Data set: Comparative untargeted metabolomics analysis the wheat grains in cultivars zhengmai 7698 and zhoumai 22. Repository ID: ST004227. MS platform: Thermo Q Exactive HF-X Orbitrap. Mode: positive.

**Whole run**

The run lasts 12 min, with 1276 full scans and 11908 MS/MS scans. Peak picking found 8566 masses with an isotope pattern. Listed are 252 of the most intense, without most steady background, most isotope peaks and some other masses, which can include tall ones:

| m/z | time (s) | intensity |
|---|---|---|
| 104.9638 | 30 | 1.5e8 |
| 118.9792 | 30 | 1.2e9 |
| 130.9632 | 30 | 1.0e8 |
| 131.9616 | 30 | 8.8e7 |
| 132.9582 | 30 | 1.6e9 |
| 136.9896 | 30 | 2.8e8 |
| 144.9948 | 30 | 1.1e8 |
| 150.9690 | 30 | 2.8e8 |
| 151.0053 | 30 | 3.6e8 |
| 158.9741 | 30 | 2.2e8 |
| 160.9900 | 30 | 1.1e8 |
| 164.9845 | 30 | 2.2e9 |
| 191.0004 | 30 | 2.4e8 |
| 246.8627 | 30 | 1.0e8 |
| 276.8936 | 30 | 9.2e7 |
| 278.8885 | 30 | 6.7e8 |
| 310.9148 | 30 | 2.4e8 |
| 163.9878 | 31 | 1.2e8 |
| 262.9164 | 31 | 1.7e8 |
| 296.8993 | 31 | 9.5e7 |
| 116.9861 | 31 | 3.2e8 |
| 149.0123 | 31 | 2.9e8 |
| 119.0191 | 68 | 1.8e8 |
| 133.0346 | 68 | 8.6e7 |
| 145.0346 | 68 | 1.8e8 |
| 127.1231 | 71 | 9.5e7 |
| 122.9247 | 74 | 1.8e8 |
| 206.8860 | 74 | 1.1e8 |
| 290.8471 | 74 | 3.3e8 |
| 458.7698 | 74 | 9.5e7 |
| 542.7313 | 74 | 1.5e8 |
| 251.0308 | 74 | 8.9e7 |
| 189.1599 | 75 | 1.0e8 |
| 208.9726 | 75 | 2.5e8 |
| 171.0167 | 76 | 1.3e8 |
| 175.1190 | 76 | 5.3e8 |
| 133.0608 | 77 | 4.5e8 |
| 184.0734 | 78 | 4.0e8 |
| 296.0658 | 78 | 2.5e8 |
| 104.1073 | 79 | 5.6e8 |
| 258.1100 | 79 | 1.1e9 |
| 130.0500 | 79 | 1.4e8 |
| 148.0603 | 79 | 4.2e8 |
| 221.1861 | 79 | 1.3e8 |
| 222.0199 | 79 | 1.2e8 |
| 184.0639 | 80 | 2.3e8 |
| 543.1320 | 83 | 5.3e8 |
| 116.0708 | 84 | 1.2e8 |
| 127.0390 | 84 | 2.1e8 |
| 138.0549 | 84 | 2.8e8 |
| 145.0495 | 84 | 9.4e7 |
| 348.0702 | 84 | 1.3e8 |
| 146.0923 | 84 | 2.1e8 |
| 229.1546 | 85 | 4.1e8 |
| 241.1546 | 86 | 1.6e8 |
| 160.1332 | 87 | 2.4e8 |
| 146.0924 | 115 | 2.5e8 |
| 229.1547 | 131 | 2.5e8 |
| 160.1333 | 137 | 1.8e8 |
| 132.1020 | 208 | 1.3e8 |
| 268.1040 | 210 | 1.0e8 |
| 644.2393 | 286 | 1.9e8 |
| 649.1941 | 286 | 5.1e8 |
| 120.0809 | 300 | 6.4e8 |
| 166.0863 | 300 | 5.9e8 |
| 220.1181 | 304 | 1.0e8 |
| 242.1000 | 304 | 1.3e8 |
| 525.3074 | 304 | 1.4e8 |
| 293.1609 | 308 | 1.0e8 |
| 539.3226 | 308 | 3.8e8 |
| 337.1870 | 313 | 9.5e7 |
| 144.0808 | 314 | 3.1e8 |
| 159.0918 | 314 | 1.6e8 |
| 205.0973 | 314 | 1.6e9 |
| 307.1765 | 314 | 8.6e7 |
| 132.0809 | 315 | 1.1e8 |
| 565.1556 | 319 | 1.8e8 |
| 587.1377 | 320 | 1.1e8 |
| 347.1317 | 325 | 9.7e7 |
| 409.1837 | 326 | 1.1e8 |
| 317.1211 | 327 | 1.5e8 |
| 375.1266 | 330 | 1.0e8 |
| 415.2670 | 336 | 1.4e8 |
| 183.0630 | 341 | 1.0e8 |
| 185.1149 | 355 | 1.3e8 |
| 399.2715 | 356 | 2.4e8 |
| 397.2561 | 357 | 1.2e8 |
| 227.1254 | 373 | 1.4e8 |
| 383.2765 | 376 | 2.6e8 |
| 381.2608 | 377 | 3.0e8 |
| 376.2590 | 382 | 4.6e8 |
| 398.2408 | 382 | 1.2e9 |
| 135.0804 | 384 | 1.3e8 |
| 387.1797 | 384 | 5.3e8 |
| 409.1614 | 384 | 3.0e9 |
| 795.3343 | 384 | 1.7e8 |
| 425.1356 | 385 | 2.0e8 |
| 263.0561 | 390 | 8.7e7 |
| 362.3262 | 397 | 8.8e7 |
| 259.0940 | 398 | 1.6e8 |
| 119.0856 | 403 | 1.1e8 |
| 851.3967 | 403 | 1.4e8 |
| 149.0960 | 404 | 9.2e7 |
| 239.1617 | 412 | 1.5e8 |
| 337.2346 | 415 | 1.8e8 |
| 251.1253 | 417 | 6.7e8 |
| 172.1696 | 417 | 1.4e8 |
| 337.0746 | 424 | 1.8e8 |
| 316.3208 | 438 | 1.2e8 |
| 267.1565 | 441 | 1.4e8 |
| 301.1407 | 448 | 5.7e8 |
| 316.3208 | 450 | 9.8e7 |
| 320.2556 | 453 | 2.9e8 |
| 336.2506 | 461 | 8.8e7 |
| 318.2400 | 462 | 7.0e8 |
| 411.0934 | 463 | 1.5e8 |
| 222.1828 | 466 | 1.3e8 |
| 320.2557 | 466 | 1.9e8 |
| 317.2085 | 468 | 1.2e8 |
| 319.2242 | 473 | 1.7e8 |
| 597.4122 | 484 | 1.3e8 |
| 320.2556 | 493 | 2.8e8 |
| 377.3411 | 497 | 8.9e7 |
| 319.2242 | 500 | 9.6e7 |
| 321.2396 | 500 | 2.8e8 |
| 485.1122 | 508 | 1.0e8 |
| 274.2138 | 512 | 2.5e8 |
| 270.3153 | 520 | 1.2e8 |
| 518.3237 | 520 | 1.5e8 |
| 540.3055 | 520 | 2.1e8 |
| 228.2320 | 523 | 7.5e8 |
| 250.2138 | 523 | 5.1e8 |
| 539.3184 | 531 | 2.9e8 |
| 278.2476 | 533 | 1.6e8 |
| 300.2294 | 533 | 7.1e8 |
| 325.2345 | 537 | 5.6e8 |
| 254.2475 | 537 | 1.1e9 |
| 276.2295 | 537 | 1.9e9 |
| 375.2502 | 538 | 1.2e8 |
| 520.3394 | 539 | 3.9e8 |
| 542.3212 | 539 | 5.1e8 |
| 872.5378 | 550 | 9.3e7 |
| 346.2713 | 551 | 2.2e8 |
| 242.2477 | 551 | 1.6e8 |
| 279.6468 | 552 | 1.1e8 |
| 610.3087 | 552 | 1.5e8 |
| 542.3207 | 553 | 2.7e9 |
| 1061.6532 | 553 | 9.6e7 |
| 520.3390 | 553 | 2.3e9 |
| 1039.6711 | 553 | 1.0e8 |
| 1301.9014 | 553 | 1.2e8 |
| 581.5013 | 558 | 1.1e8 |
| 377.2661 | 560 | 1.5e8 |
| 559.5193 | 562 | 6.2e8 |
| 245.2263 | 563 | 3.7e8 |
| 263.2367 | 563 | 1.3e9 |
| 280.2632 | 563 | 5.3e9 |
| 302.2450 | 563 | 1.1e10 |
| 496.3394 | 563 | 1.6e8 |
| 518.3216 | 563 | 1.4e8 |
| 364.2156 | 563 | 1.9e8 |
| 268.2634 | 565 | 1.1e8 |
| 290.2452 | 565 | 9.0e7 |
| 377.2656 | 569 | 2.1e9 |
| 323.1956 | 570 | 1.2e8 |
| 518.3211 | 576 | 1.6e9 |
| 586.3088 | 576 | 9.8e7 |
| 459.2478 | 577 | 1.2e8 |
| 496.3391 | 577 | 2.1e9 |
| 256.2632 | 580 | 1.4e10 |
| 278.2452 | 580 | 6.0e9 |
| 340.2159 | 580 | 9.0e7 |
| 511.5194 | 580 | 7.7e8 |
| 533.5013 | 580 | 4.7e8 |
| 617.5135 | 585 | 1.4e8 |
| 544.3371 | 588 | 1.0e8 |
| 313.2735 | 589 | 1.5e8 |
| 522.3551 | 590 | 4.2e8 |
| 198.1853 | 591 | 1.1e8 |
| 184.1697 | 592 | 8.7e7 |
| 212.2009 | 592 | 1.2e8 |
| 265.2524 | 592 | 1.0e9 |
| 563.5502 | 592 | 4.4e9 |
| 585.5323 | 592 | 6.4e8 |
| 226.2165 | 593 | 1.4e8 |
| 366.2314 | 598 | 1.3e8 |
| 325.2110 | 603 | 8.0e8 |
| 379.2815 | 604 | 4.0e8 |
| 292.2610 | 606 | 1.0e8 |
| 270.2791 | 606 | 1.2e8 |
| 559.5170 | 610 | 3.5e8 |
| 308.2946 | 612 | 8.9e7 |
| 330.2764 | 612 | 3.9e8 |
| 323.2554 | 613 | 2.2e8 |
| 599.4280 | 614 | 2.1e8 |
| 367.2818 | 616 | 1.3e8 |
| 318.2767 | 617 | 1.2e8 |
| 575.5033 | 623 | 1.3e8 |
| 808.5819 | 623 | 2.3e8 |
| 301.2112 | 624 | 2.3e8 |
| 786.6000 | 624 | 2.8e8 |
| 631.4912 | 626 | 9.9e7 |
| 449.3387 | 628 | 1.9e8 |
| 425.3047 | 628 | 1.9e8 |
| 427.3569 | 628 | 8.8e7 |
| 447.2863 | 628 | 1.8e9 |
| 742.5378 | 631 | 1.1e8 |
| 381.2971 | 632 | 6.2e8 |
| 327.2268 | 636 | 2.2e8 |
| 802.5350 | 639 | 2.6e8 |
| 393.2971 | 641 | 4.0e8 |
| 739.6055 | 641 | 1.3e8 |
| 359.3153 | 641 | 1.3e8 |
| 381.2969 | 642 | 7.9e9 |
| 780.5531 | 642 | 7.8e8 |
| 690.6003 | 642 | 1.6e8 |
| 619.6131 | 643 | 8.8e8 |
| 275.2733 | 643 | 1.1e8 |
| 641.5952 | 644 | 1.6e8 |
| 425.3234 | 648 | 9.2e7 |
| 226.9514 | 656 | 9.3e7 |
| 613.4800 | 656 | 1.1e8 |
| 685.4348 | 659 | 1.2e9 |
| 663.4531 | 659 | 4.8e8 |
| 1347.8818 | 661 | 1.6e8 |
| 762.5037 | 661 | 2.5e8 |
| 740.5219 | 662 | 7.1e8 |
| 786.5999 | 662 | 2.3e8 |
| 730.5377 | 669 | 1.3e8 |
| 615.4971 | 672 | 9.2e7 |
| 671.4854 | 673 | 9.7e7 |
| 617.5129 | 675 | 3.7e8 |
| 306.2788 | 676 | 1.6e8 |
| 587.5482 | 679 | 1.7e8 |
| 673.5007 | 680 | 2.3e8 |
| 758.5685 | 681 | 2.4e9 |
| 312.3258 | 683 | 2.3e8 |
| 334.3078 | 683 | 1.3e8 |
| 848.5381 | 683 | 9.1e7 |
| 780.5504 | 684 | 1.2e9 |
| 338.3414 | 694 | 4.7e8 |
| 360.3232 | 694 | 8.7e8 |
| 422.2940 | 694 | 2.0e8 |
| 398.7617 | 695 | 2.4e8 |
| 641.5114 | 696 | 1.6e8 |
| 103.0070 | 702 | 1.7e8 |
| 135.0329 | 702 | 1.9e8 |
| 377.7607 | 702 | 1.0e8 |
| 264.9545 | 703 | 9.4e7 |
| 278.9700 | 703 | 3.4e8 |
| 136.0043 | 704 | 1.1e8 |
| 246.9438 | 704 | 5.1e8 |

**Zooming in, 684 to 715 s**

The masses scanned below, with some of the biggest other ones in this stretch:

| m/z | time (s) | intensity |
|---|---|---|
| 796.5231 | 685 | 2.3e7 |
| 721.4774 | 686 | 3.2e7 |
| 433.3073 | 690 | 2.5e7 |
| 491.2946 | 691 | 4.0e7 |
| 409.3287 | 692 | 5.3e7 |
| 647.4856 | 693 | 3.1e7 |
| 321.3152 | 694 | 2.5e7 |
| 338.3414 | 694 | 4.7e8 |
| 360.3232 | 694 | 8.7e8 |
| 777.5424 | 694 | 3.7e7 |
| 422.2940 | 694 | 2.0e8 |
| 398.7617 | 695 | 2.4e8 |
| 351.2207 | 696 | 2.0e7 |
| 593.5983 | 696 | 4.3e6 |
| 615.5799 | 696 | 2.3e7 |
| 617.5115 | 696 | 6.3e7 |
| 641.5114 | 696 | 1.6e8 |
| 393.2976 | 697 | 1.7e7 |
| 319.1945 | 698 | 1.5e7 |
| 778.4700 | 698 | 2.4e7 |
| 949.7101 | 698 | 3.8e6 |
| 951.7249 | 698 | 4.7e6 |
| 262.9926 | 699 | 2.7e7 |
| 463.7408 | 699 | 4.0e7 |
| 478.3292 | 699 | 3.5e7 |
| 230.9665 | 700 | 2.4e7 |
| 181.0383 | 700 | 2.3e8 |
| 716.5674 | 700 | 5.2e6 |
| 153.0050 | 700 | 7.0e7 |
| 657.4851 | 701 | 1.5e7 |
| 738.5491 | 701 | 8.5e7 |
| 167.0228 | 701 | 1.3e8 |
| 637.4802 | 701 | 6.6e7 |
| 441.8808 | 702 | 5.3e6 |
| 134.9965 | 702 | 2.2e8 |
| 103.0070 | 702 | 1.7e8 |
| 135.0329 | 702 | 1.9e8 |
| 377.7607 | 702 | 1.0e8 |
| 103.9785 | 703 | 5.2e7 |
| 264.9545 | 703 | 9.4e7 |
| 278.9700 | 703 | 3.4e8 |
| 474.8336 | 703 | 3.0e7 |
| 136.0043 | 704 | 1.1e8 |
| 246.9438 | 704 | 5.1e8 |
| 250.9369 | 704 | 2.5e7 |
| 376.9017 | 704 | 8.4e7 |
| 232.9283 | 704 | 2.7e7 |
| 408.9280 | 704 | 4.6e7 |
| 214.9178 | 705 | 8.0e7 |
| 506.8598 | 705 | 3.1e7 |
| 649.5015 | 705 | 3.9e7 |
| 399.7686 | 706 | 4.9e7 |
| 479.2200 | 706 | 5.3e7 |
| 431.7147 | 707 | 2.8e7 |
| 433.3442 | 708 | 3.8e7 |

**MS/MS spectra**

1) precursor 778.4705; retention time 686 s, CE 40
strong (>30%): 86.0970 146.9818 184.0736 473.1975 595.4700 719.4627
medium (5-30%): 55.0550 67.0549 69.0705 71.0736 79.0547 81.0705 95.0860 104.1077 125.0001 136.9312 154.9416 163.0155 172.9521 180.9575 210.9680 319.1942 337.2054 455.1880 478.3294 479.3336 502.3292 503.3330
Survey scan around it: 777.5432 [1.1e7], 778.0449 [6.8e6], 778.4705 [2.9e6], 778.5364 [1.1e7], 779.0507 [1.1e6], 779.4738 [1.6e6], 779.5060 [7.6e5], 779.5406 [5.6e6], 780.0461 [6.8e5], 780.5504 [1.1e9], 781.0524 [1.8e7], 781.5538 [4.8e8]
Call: Small ions: 104.1077 C5H14NO+, 95.0860 C7H11+, 86.0970 C5H12N+, 81.0705 C6H9+, 79.0547 C6H7+, 69.0705 C5H9+, 67.0549 C5H7+, 55.0550 C4H7+. Formula: undetermined. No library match. The spectrum may be mixed.

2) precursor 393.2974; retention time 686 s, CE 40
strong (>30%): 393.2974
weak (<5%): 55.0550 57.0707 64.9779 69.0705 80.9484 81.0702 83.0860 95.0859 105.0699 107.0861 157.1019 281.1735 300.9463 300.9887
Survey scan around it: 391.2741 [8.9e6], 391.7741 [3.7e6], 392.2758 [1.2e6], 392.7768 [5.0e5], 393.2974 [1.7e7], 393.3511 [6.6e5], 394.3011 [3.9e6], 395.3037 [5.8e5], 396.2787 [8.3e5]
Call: Best ion formula, uncertain: C22H42NaO4+. The call may need more than this one scan. Confidence 0.69.
Assigned peaks: m/z 393.2974 C22H42NaO4+ precursor; m/z 281.1735 C14H26NaO4+ loss of C8H16; m/z 157.1019 C12H13+; m/z 107.0861 C8H11+; m/z 105.0699 C8H9+; m/z 95.0859 C7H11+; m/z 83.0860 C6H11+; m/z 81.0702 C6H9+; m/z 69.0705 C5H9+; m/z 57.0707 C4H9+; m/z 55.0550 C4H7+

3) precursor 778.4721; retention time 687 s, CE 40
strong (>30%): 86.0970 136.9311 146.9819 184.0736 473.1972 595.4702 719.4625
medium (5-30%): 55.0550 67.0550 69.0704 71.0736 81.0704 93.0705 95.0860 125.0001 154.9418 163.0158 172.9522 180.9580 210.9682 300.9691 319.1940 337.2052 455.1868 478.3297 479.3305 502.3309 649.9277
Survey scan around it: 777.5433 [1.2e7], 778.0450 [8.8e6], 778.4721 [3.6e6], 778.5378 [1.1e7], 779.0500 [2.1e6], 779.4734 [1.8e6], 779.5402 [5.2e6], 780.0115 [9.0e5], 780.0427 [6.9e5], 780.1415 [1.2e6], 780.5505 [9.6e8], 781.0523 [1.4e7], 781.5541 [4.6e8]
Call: Small ions: 95.0860 C7H11+, 93.0705 C7H9+, 86.0970 C5H12N+, 81.0704 C6H9+, 69.0704 C5H9+, 67.0550 C5H7+, 55.0550 C4H7+. Formula: undetermined. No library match. The spectrum may be mixed.

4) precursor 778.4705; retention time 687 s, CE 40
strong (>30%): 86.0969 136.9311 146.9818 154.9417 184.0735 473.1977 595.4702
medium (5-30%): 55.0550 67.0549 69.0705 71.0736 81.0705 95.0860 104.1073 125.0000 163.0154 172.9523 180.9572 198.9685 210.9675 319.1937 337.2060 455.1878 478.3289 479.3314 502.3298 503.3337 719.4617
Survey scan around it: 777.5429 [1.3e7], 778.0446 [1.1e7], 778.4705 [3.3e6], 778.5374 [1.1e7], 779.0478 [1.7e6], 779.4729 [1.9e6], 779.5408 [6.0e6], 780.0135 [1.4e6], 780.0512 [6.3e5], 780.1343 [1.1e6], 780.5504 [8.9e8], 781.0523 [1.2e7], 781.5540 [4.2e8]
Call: Small ions: 104.1073 C5H14NO+, 95.0860 C7H11+, 86.0969 C5H12N+, 81.0705 C6H9+, 69.0705 C5H9+, 67.0549 C5H7+, 55.0550 C4H7+. Formula: undetermined. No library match. The spectrum may be mixed.

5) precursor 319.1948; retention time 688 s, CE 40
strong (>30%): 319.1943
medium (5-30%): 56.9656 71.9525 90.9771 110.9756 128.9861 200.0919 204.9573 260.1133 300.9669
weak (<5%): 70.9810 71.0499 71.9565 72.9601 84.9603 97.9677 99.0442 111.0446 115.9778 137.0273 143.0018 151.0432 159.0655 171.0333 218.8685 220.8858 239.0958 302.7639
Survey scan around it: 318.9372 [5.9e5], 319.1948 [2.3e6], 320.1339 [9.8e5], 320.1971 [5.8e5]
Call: Small ions: 111.0446 C6H7O2+, 99.0442 C5H7O2+, 71.0499 C4H7O+. Formula: undetermined. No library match.

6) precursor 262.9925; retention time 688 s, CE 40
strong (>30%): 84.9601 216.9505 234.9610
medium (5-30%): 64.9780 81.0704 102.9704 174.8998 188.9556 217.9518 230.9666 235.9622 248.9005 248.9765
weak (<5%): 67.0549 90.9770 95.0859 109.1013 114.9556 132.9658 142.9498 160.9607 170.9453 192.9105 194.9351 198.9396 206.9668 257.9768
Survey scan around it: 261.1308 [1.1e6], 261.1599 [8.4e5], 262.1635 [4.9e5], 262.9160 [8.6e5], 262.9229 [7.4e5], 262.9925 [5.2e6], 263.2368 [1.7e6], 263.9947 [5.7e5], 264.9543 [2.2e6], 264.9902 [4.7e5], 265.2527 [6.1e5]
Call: Likely inorganic or metal-containing ion. Confidence 0.80.

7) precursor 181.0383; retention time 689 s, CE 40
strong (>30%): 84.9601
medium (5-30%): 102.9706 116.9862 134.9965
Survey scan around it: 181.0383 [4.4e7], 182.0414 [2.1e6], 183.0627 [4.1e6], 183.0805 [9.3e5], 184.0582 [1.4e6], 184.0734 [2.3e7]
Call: Likely inorganic or metal-containing ion. Confidence 0.80.

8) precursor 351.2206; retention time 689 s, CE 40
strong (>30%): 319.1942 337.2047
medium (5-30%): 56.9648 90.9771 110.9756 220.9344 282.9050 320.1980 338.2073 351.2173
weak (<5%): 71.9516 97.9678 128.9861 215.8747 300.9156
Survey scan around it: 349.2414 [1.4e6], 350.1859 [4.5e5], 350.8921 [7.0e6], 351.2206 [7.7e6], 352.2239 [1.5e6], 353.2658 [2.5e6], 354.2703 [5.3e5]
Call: Neutral losses: CH4O to 319.1942. Ranked ion formulas (unconfirmed): C17H35O5S+ 0.29. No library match.

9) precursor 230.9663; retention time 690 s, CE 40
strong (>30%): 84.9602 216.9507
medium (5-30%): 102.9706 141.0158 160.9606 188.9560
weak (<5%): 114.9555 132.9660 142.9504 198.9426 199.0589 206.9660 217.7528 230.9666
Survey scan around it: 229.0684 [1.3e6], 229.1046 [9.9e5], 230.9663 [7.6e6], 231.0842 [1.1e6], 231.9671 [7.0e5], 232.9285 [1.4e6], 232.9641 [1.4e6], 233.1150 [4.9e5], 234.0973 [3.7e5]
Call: Likely inorganic or metal-containing ion. Confidence 0.80.

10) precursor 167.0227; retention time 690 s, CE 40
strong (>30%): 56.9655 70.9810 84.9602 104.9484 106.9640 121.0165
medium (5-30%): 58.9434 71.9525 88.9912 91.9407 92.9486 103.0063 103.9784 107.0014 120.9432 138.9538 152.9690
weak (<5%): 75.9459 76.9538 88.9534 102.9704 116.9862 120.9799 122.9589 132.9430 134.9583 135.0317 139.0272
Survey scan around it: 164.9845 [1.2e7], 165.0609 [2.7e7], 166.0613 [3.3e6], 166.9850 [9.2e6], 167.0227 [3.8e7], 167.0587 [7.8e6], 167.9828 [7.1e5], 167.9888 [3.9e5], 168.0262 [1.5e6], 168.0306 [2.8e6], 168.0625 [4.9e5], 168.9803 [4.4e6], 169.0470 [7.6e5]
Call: Likely inorganic or metal-containing ion. Confidence 0.80.

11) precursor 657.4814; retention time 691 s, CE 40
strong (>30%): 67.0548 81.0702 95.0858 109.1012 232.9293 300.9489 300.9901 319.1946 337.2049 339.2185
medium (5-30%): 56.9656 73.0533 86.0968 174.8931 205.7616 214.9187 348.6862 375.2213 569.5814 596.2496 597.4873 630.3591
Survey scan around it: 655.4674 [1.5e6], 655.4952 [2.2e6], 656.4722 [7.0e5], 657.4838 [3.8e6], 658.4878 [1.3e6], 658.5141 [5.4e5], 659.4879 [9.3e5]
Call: Small ions: 109.1012 C8H13+, 95.0858 C7H11+, 86.0968 C5H12N+, 81.0702 C6H9+, 67.0548 C5H7+. Commonly read as 86.0968 (leucine or isoleucine immonium), though other structures fit. Formula: undetermined. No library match.

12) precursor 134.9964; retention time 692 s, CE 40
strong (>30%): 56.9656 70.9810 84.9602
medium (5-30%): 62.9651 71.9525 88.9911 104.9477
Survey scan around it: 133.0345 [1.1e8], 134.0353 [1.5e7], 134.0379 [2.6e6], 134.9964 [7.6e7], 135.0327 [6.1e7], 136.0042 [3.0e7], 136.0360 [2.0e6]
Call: Likely inorganic or metal-containing ion. Confidence 0.80.

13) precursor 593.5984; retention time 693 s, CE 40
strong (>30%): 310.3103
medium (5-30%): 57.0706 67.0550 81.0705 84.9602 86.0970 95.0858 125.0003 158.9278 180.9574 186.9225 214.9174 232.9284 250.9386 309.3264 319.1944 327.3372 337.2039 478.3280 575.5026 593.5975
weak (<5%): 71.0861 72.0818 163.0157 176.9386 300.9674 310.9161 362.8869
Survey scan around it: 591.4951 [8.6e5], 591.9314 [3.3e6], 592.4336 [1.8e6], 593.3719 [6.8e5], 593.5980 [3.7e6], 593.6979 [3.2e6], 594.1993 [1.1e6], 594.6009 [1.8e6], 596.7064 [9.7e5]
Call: Tentatively CCCCCCCCCCCCCCCCCC(=O)NCCNC(=O)CCCCCCCCCCCCCCCCC or a related isomer (C38H76N2O2, [M+H]+). Confidence 0.67. Class: Fatty Acyls. The spectrum may be mixed.
Assigned peaks: m/z 593.5975 C38H77N2O2+ precursor; m/z 327.3372 C20H43N2O+; m/z 310.3103 C20H40NO+; m/z 309.3264 C20H41N2+; m/z 95.0858 C7H11+; m/z 86.0970 C5H12N+; m/z 81.0705 C6H9+; m/z 67.0550 C5H7+; m/z 57.0706 C4H9+

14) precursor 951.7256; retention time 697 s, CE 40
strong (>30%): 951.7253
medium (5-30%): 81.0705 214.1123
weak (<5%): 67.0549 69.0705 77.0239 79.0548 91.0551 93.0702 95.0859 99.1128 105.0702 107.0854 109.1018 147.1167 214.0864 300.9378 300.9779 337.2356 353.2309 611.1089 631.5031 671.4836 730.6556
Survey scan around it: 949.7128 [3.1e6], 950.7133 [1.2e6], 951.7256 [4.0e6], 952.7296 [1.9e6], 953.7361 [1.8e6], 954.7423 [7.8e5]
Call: Best ion formula, uncertain: C57H100NaO9+. A better scan would help confirm this. Confidence 0.85.
Assigned peaks: m/z 951.7253 C57H100NaO9+ precursor; m/z 353.2309 C18H34NaO5+; m/z 337.2356 C18H34NaO4+; m/z 147.1167 C11H15+; m/z 109.1018 C8H13+; m/z 107.0854 C8H11+; m/z 105.0702 C8H9+; m/z 95.0859 C7H11+; m/z 93.0702 C7H9+; m/z 91.0551 C7H7+; m/z 81.0705 C6H9+; m/z 79.0548 C6H7+; m/z 77.0239 C2H5O3+; m/z 69.0705 C5H9+; m/z 67.0549 C5H7+

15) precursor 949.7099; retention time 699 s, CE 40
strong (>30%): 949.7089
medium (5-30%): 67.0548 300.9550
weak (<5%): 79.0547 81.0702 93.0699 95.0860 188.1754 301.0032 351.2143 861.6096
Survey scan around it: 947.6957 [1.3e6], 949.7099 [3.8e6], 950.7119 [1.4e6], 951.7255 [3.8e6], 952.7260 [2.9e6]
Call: Small ions: 95.0860 C7H11+, 93.0699 C7H9+, 81.0702 C6H9+, 79.0547 C6H7+, 67.0548 C5H7+. Formula: undetermined. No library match.

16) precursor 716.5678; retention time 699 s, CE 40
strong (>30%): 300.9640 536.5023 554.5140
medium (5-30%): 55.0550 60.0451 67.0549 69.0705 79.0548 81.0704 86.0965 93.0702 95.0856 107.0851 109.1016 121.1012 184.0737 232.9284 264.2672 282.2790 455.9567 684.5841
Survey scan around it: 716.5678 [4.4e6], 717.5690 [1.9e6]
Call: Ion formula C40H78NO9+; adduct and structure open. Confidence 0.97.
Assigned peaks: m/z 554.5140 C34H68NO4+ loss of C6H10O5; m/z 282.2790 C18H36NO+; m/z 121.1012 C9H13+; m/z 109.1016 C8H13+; m/z 107.0851 C8H11+; m/z 95.0856 C7H11+; m/z 93.0702 C7H9+; m/z 86.0965 C5H12N+; m/z 81.0704 C6H9+; m/z 79.0548 C6H7+; m/z 69.0705 C5H9+; m/z 67.0549 C5H7+; m/z 60.0451 C2H6NO+; m/z 55.0550 C4H7+

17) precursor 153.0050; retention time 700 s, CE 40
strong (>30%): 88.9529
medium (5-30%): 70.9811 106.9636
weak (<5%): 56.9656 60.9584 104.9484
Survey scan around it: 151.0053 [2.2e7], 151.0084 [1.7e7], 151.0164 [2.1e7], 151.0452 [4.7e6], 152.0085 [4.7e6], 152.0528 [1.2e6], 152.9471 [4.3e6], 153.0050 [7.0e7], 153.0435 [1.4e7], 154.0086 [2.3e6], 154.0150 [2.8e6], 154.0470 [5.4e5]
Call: Likely inorganic or metal-containing ion. Confidence 0.80.

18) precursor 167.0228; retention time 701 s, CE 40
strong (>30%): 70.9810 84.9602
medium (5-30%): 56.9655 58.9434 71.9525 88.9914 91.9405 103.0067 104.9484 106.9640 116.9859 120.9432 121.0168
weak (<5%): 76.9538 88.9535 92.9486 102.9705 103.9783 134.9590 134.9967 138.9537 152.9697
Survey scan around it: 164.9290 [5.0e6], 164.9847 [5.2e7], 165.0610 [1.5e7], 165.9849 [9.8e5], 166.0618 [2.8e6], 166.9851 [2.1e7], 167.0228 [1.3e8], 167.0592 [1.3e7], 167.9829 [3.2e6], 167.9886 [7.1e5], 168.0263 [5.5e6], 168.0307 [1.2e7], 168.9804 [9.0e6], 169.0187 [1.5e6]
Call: Likely inorganic or metal-containing ion. Confidence 0.80.

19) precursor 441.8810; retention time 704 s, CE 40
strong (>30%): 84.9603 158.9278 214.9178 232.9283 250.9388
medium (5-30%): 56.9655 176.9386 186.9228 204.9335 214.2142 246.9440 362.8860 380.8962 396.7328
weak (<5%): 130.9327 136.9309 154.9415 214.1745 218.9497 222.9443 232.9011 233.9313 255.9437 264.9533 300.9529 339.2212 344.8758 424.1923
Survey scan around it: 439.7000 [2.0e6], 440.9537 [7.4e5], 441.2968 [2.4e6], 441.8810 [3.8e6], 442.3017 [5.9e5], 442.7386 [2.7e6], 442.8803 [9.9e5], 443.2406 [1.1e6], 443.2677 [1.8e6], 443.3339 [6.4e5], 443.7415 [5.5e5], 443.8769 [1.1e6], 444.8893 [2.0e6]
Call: Likely inorganic or metal-containing ion. Confidence 0.80.

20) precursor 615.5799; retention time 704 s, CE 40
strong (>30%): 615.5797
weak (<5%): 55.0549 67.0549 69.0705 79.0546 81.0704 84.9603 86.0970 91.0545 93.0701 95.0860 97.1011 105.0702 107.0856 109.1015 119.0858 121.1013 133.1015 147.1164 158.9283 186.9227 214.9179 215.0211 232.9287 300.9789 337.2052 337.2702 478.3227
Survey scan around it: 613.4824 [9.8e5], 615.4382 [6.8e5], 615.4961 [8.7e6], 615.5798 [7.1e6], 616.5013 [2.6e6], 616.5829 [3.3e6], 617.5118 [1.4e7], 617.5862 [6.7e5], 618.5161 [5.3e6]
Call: Comes out with scan 13, and together they fit one molecule, C38H76N2O2, as [M+H]+ there and [M+Na]+ here. So this ion is probably C38H76N2NaO2+.
Assigned peaks: m/z 615.5797 C38H76N2NaO2+ precursor; m/z 147.1164 C11H15+; m/z 133.1015 C10H13+; m/z 121.1013 C9H13+; m/z 119.0858 C9H11+; m/z 109.1015 C8H13+; m/z 107.0856 C8H11+; m/z 105.0702 C8H9+; m/z 97.1011 C7H13+; m/z 95.0860 C7H11+; m/z 93.0701 C7H9+; m/z 91.0545 C7H7+; m/z 86.0970 C5H12N+; m/z 81.0704 C6H9+; m/z 79.0546 C6H7+; m/z 69.0705 C5H9+; m/z 67.0549 C5H7+; m/z 55.0549 C4H7+

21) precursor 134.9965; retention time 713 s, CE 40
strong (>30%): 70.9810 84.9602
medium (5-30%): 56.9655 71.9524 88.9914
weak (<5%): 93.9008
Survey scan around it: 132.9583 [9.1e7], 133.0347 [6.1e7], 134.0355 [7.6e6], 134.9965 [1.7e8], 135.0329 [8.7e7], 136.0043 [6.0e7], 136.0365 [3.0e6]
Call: Likely inorganic or metal-containing ion. Confidence 0.80.

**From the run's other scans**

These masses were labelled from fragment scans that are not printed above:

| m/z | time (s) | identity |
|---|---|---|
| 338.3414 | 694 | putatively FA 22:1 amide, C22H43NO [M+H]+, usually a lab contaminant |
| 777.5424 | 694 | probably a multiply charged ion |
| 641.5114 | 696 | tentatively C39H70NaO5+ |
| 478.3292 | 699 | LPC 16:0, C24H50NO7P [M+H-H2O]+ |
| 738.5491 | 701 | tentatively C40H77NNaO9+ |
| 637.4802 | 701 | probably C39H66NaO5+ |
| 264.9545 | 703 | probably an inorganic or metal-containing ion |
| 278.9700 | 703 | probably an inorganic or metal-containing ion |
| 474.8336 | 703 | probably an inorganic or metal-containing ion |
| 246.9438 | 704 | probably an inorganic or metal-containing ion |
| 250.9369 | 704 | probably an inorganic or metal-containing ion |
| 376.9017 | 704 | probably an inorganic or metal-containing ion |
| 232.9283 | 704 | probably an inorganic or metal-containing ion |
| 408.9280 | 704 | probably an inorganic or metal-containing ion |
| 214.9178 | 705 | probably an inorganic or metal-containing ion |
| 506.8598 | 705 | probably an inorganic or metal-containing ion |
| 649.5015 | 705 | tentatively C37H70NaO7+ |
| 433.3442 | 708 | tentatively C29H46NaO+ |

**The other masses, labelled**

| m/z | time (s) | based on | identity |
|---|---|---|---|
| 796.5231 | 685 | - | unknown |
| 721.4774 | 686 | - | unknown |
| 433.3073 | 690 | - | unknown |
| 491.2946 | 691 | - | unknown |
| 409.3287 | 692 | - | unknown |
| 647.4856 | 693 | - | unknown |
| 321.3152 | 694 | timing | probably [M+H-NH3]+ of the molecule that gives 338.3414 (putatively FA 22:1 amide), usually a lab contaminant |
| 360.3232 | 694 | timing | probably [M+Na]+ of the molecule that gives 338.3414 (putatively FA 22:1 amide), usually a lab contaminant |
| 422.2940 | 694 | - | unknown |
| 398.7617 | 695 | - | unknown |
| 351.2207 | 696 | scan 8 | unknown |
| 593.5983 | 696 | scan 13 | tentatively CCCCCCCCCCCCCCCCCC(=O)NCCNC(=O)CCCCCCCCCCCCCCCCC or an isomer, C38H76N2O2 [M+H]+ (the spectrum may be mixed), usually a lab contaminant |
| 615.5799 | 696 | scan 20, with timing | probably [M+Na]+ of the molecule that gives 593.5983 (C38H76N2O2), usually a lab contaminant |
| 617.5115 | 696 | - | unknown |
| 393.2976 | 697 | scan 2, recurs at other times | tentatively C22H42NaO4+ (perhaps background, or a peak's tail) |
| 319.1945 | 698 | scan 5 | unknown |
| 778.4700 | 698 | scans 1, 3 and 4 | unknown |
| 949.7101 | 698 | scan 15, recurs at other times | unknown (perhaps background, or a peak's tail) |
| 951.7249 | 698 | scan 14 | tentatively C57H100NaO9+ |
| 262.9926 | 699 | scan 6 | probably an inorganic or metal-containing ion |
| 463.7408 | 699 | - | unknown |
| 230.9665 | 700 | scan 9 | probably an inorganic or metal-containing ion |
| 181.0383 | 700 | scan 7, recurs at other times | probably an inorganic or metal-containing ion (perhaps background, or a peak's tail) |
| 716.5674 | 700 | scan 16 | C40H78NO9+ |
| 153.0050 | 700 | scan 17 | probably an inorganic or metal-containing ion |
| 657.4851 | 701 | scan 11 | unknown |
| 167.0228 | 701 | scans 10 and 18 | probably an inorganic or metal-containing ion |
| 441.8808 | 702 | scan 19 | probably an inorganic or metal-containing ion |
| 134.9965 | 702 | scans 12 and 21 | probably an inorganic or metal-containing ion |
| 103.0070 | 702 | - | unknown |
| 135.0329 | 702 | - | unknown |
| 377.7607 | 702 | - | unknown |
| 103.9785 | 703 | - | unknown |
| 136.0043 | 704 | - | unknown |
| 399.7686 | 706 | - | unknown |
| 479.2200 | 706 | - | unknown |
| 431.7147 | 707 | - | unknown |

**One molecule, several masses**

- At 694 s, 3 masses probably come from one molecule, putatively FA 22:1 amide (C22H43NO), usually a lab contaminant: 338.3414 [M+H]+, 360.3232 [M+Na]+ and 321.3152 [M+H-NH3]+.
- At 696 s, 2 masses probably come from one molecule, tentatively CCCCCCCCCCCCCCCCCC(=O)NCCNC(=O)CCCCCCCCCCCCCCCCC or an isomer (C38H76N2O2), usually a lab contaminant: 593.5983 [M+H]+ and 615.5799 [M+Na]+.